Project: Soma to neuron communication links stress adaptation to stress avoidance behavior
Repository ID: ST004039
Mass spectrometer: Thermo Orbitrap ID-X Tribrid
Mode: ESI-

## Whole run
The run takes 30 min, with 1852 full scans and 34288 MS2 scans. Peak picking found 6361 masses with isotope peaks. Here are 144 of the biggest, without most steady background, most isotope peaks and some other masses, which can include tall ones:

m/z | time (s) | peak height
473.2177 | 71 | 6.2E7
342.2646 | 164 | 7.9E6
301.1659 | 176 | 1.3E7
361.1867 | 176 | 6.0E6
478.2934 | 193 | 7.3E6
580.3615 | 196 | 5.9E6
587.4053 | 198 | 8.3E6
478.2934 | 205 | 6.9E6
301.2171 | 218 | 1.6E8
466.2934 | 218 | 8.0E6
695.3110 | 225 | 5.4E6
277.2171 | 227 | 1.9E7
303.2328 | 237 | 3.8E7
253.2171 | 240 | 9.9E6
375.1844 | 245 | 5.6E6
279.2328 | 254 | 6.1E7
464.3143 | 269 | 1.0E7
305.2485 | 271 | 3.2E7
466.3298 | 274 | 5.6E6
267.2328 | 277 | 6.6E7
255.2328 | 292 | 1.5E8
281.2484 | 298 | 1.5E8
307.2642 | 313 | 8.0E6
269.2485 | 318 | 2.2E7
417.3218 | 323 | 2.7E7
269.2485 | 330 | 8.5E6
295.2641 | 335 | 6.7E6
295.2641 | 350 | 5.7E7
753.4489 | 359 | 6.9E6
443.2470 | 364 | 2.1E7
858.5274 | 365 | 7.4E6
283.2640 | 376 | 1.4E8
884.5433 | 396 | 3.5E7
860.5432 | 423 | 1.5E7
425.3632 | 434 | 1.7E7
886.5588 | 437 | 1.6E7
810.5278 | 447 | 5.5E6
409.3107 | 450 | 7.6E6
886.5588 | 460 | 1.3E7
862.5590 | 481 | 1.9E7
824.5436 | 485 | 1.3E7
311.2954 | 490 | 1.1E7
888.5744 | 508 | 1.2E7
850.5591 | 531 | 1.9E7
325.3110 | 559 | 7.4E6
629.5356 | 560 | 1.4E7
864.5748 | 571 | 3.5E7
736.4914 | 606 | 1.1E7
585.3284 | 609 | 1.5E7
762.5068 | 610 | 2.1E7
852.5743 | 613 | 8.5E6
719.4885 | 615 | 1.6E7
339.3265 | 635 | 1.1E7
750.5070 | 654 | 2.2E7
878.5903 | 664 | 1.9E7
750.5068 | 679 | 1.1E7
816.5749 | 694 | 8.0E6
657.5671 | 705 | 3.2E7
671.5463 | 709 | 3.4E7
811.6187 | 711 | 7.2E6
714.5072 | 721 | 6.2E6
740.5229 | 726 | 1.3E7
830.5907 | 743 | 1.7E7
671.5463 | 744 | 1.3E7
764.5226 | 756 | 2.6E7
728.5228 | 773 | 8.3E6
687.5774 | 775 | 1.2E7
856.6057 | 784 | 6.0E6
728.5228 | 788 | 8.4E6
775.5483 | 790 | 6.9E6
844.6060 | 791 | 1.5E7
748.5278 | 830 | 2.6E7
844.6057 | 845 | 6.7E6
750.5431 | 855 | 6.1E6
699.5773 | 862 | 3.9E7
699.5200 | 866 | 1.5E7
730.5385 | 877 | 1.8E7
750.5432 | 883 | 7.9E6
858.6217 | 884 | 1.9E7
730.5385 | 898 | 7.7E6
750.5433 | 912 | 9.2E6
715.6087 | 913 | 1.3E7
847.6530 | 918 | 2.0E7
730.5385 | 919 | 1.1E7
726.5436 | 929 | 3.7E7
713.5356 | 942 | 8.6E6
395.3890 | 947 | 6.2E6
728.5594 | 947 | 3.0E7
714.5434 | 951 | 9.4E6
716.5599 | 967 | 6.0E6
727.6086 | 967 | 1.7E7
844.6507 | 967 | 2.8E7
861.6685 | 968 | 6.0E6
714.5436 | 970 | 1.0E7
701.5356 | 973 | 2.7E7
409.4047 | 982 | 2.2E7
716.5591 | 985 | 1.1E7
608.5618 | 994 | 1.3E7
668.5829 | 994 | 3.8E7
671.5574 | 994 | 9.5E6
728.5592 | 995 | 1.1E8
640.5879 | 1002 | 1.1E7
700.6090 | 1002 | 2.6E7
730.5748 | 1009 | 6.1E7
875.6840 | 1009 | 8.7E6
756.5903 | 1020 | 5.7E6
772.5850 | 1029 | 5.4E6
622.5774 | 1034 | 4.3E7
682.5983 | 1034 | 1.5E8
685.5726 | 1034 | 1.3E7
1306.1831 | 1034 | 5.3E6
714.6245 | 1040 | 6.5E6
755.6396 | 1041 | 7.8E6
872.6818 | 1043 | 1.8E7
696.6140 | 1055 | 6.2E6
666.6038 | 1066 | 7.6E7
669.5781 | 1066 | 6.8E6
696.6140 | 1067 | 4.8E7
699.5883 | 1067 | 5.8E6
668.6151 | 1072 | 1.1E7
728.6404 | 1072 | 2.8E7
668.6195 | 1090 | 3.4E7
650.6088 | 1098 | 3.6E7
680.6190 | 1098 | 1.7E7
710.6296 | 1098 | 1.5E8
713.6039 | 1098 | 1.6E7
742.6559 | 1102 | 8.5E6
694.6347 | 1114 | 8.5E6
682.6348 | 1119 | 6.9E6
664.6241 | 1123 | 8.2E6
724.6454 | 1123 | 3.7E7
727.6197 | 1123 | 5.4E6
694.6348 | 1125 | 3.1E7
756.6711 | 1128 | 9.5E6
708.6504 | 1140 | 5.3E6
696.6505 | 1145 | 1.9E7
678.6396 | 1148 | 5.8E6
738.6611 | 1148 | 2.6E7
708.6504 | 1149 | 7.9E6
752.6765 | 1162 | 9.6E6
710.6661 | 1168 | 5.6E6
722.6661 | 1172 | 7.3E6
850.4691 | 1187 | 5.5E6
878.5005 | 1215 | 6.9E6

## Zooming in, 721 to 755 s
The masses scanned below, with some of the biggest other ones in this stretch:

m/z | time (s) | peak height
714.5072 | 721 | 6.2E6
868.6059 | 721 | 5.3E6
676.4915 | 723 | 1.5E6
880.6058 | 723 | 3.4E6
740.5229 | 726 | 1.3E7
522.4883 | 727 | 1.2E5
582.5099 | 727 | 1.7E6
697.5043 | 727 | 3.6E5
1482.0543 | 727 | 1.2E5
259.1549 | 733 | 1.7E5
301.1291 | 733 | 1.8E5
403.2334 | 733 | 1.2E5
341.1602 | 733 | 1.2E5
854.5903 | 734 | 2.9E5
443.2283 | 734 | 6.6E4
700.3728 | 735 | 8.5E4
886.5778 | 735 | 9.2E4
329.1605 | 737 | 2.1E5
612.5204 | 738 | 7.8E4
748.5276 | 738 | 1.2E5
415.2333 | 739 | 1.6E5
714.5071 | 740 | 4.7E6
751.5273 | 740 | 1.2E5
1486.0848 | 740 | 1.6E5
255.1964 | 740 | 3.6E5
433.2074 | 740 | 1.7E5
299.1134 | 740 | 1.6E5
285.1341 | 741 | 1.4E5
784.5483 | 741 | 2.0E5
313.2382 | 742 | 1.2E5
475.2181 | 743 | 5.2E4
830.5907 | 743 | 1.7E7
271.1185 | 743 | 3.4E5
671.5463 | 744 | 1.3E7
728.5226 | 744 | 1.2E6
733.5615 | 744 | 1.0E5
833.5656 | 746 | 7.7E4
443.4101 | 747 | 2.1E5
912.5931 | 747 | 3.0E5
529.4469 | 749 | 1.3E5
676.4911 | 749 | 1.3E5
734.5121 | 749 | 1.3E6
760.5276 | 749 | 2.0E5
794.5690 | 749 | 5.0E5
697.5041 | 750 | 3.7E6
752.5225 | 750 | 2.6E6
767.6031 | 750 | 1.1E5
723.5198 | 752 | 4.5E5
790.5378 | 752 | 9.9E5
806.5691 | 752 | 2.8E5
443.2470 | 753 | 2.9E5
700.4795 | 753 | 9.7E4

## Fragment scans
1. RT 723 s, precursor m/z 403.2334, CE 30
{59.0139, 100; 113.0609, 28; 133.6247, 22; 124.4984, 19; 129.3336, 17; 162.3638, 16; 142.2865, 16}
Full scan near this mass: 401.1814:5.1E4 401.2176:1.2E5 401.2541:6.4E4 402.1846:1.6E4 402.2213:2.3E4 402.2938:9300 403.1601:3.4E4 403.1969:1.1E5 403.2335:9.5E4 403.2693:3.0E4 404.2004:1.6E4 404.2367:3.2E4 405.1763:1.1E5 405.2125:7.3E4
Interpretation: The ion is C20H35O8-. (p = 0.98) The spectrum may be mixed.
Peak formulas, by exact mass:
  113.0609: C6H9O2-
  59.0139: C2H3O2-

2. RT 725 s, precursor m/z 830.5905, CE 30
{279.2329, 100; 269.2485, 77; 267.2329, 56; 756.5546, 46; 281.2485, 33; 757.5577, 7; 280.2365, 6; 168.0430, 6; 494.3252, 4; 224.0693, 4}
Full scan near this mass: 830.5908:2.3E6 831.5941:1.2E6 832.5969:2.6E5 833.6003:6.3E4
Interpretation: phosphatidylcholine; PC 35:2; C43H82NO8P; [M+CH3COO]-.
Peak formulas, by exact mass:
  756.5546: C42H79NO8P- (C3H6O2 lost)
  494.3252: C24H49NO7P-
  281.2485: C18H33O2-
  279.2329: C18H31O2-
  269.2485: C17H33O2-
  267.2329: C17H31O2-
  224.0693: C7H15NO5P-
  168.0430: C4H11NO4P-

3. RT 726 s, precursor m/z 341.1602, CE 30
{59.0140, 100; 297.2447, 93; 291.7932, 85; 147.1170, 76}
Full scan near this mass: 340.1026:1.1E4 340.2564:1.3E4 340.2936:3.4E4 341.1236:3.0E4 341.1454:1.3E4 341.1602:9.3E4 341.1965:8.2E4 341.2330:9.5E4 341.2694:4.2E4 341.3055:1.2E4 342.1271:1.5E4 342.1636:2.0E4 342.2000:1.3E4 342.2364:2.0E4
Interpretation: Tentative composition C17H25O7-. A better scan would help confirm this. The spectrum may be mixed.

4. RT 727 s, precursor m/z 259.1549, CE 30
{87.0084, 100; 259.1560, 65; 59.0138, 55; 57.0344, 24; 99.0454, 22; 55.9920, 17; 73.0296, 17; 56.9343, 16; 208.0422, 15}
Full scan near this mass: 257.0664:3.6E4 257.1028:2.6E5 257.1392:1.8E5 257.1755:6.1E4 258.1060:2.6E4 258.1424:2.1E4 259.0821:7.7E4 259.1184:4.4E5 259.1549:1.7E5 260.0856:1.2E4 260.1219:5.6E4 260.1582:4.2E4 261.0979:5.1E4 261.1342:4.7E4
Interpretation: The ion is C13H23O5-. (p = 1.00).
Peak formulas, by exact mass:
  259.1560: C13H23O5- precursor
  99.0454: C5H7O2- (C8H16O3 lost)
  87.0084: C3H3O3- (C10H20O2 lost)
  73.0296: C3H5O2- (C10H18O3 lost)
  59.0138: C2H3O2-
  57.0344: C3H5O-

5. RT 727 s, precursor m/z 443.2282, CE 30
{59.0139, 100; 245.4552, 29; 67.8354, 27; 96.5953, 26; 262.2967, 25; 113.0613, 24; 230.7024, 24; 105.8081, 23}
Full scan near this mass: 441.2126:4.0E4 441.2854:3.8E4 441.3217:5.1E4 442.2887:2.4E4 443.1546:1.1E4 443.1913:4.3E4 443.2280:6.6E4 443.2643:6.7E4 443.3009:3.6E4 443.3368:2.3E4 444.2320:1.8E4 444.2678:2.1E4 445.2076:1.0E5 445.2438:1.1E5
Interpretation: Tentative composition C22H35O9-. This ion alone may not settle the call. Much of the strong signal is not assigned to this ion. The spectrum may be mixed.

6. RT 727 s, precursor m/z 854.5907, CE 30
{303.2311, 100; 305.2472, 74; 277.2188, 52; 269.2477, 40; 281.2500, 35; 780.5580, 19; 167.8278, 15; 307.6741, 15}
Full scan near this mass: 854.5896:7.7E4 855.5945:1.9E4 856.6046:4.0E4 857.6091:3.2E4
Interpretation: [M+CH3COO]- of PC 17:0_20:4, C45H82NO8P (rule-based lipid annotation).
Peak formulas, by exact mass:
  269.2477: C17H33O2-

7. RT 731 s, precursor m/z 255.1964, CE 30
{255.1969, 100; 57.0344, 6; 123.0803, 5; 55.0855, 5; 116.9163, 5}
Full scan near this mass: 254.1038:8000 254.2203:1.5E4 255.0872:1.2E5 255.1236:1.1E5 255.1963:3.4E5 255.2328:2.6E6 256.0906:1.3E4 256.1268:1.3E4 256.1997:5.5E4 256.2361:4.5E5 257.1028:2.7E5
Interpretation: Tentative composition C15H27O3-. The spectrum may be mixed.

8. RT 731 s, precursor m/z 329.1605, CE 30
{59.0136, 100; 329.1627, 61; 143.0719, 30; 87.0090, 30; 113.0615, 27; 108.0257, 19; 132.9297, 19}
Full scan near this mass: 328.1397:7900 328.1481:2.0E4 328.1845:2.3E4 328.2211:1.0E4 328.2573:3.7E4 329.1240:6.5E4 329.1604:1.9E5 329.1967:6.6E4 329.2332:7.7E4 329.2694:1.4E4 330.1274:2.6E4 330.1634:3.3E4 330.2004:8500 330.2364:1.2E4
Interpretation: No confident formula. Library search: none. The spectrum may be mixed.

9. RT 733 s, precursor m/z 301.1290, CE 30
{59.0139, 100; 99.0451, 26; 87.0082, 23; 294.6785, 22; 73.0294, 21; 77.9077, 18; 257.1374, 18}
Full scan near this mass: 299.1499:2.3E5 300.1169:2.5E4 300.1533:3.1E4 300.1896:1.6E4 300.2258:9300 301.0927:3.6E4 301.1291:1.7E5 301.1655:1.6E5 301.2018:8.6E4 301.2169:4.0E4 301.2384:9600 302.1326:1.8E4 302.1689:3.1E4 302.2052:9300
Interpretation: Tentative composition C14H21O7-. (p = 0.87) The spectrum may be mixed.
Peak formulas, by exact mass:
  99.0451: C5H7O2-
  87.0082: C3H3O3-
  73.0294: C3H5O2-
  59.0139: C2H3O2-

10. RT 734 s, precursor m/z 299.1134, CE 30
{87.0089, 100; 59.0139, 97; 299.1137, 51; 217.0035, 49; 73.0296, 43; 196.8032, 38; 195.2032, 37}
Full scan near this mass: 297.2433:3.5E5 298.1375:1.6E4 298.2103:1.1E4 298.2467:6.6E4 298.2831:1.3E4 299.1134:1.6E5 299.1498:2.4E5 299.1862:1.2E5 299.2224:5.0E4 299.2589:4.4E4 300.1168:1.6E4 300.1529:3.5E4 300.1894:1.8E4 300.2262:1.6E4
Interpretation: Tentative composition C14H19O7-. (p = 0.51) The spectrum may be mixed.
Peak formulas, by exact mass:
  299.1137: C14H19O7- precursor
  87.0089: C3H3O3-
  73.0296: C3H5O2-
  59.0139: C2H3O2-

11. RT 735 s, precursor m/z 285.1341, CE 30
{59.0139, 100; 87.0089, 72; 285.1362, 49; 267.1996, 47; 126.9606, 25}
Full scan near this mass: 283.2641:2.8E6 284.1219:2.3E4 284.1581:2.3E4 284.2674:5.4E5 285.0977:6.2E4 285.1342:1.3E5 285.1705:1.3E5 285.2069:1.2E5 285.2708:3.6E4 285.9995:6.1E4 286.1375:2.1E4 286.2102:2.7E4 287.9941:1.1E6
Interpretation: Tentative composition C14H21O6-. (p = 0.90) The spectrum may be mixed.
Peak formulas, by exact mass:
  285.1362: C14H21O6- precursor
  87.0089: C3H3O3- (C11H18O3 lost)
  59.0139: C2H3O2-
Chance of each structure for C14H22O6 [M-H]-:
  2-(3,7-dimethylocta-2,6-dienoxy)-3-hydroxybutanedioic acid, CC(C)=CCCC(C)=CCOC(C(=O)O)C(O)C(=O)O 0.18
  other 0.82

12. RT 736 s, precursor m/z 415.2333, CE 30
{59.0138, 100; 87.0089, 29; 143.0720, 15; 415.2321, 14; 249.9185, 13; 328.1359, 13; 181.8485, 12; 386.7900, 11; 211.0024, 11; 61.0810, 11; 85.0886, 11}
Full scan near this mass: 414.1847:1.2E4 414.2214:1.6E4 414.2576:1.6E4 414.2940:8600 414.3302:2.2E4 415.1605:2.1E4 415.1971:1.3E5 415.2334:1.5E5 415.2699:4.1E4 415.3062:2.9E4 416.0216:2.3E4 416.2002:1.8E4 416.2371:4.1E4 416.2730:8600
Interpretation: The ion is C21H35O8-. A better scan would help confirm this. (p = 0.97) The spectrum may be mixed.
Peak formulas, by exact mass:
  415.2321: C21H35O8- precursor
  143.0720: C7H11O3-
  87.0089: C3H3O3-
  59.0138: C2H3O2-

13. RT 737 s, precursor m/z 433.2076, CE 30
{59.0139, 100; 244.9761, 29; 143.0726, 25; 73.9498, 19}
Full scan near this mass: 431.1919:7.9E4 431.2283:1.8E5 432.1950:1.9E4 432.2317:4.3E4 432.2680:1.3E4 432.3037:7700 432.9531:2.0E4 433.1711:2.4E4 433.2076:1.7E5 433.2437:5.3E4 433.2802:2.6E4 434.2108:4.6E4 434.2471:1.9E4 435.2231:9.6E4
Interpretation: Tentative composition C20H33O10-. (p = 0.54).
Peak formulas, by exact mass:
  59.0139: C2H3O2-

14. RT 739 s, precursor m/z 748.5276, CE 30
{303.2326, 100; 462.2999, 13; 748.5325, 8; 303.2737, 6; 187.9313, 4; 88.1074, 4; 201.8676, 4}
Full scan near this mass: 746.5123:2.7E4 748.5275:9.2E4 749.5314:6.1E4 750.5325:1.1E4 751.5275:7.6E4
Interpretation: C43H75NO7P-; most likely C43H76NO7P as [M-H]-. No structure assigned. (p = 0.80). Class: Glycerophospholipids.
Peak formulas, by exact mass:
  748.5325: C43H75NO7P- precursor
  462.2999: C23H45NO6P-
  303.2326: C20H31O2-

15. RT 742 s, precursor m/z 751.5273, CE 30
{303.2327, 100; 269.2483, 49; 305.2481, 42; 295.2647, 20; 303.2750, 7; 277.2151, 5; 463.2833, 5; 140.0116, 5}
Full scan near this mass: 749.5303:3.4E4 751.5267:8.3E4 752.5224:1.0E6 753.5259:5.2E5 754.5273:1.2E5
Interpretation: Tentative composition C43H76O8P-. (p = 0.86). Class: Glycerophospholipids.
Peak formulas, by exact mass:
  463.2833: C23H44O7P-
  305.2481: C20H33O2-
  303.2327: C20H31O2-
  295.2647: C19H35O2-
  269.2483: C17H33O2-

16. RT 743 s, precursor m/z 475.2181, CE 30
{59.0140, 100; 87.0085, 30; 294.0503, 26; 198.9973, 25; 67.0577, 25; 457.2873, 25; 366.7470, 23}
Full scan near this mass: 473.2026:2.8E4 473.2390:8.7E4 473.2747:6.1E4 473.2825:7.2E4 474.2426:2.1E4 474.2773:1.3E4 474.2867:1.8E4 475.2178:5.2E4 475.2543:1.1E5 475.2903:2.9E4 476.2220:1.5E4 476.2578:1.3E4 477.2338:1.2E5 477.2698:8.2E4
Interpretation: The ion is C22H35O11-. A better scan would help confirm this. (p = 0.91) The spectrum may be mixed.
Peak formulas, by exact mass:
  87.0085: C3H3O3-
  59.0140: C2H3O2-

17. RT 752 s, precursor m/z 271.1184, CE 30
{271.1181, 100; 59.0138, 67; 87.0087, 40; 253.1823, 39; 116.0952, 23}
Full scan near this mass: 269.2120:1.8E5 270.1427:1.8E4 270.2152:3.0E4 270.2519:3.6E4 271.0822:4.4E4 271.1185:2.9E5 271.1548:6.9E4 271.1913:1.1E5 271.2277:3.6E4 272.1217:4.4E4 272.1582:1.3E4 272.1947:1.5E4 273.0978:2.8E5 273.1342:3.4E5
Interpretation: Tentative composition C13H19O6-. (p = 0.60).
Peak formulas, by exact mass:
  271.1181: C13H19O6- precursor
  87.0087: C3H3O3- (C10H16O3 lost)
  59.0138: C2H3O2-

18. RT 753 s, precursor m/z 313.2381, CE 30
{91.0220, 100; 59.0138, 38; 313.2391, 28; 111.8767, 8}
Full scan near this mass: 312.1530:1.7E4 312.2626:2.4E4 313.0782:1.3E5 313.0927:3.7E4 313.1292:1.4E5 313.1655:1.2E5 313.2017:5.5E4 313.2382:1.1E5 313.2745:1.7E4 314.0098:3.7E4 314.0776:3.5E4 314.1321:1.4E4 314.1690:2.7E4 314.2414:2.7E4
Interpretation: The ion is C18H33O4-. A better scan would help confirm this. Much of the strong signal is not assigned to this ion. The spectrum may be mixed.

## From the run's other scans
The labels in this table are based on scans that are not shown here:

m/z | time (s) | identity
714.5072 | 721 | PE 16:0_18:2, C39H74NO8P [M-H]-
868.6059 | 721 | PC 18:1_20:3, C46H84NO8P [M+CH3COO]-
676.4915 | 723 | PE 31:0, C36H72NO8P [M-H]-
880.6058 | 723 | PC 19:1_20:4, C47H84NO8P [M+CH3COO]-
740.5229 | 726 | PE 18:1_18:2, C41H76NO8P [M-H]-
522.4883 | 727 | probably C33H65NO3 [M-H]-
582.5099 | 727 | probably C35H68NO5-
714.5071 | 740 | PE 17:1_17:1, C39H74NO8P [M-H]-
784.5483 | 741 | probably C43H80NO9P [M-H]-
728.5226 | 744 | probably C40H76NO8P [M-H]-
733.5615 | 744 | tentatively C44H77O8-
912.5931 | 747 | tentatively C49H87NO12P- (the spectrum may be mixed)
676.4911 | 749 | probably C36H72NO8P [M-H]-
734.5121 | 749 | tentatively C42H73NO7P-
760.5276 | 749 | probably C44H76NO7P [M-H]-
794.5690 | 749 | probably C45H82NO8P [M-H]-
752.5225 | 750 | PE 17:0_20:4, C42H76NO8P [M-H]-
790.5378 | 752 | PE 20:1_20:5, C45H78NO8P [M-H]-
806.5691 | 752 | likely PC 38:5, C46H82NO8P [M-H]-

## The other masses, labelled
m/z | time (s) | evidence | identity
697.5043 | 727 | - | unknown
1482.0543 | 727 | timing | probably [2M-H]- of the molecule that gives 740.5229 (PE 18:1_18:2)
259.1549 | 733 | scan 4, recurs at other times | C13H23O5- (perhaps background, or a peak's tail)
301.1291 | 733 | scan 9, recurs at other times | tentatively C14H21O7- (the spectrum may be mixed) (perhaps background, or a peak's tail)
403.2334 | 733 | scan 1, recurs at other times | C20H35O8- (the spectrum may be mixed) (perhaps background, or a peak's tail)
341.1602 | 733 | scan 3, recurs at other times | tentatively C17H25O7- (the spectrum may be mixed) (perhaps background, or a peak's tail)
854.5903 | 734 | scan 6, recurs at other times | PC 17:0_20:4, C45H82NO8P [M+CH3COO]- (perhaps background, or a peak's tail)
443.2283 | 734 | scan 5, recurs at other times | tentatively C22H35O9- (the spectrum may be mixed) (perhaps background, or a peak's tail)
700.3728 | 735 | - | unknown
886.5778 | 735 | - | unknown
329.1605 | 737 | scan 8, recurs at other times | unknown (perhaps background, or a peak's tail)
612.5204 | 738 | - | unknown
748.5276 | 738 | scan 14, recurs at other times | probably C43H76NO7P [M-H]- (perhaps background, or a peak's tail)
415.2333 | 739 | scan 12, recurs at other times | probably C21H35O8- (the spectrum may be mixed) (perhaps background, or a peak's tail)
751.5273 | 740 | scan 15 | tentatively C43H76O8P-
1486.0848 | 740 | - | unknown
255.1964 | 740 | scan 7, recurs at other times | tentatively C15H27O3- (the spectrum may be mixed) (perhaps background, or a peak's tail)
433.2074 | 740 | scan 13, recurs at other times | tentatively C20H33O10- (perhaps background, or a peak's tail)
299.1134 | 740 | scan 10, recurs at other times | tentatively C14H19O7- (the spectrum may be mixed) (perhaps background, or a peak's tail)
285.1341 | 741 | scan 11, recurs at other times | tentatively C14H21O6- (the spectrum may be mixed) (perhaps background, or a peak's tail)
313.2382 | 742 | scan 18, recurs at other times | probably C18H33O4- (the spectrum may be mixed) (perhaps background, or a peak's tail)
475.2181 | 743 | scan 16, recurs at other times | probably C22H35O11- (the spectrum may be mixed) (perhaps background, or a peak's tail)
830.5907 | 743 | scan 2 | PC 35:2, C43H82NO8P [M+CH3COO]-
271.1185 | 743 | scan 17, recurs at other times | tentatively C13H19O6- (perhaps background, or a peak's tail)
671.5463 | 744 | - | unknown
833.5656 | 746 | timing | probably [M+NO3]- of the molecule that gives 830.5907 (PC 35:2)
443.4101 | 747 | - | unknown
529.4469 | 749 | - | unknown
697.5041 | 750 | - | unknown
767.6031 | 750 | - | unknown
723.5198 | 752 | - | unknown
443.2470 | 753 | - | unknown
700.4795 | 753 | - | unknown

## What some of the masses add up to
- At 726 s, 2 masses probably come from one molecule, PE 18:1_18:2 (C41H76NO8P): 740.5229 [M-H]- and 1482.0543 [2M-H]-.
- At 743 s, 2 masses probably come from one molecule, PC 35:2 (C43H82NO8P): 830.5907 [M+CH3COO]- and 833.5656 [M+NO3]-.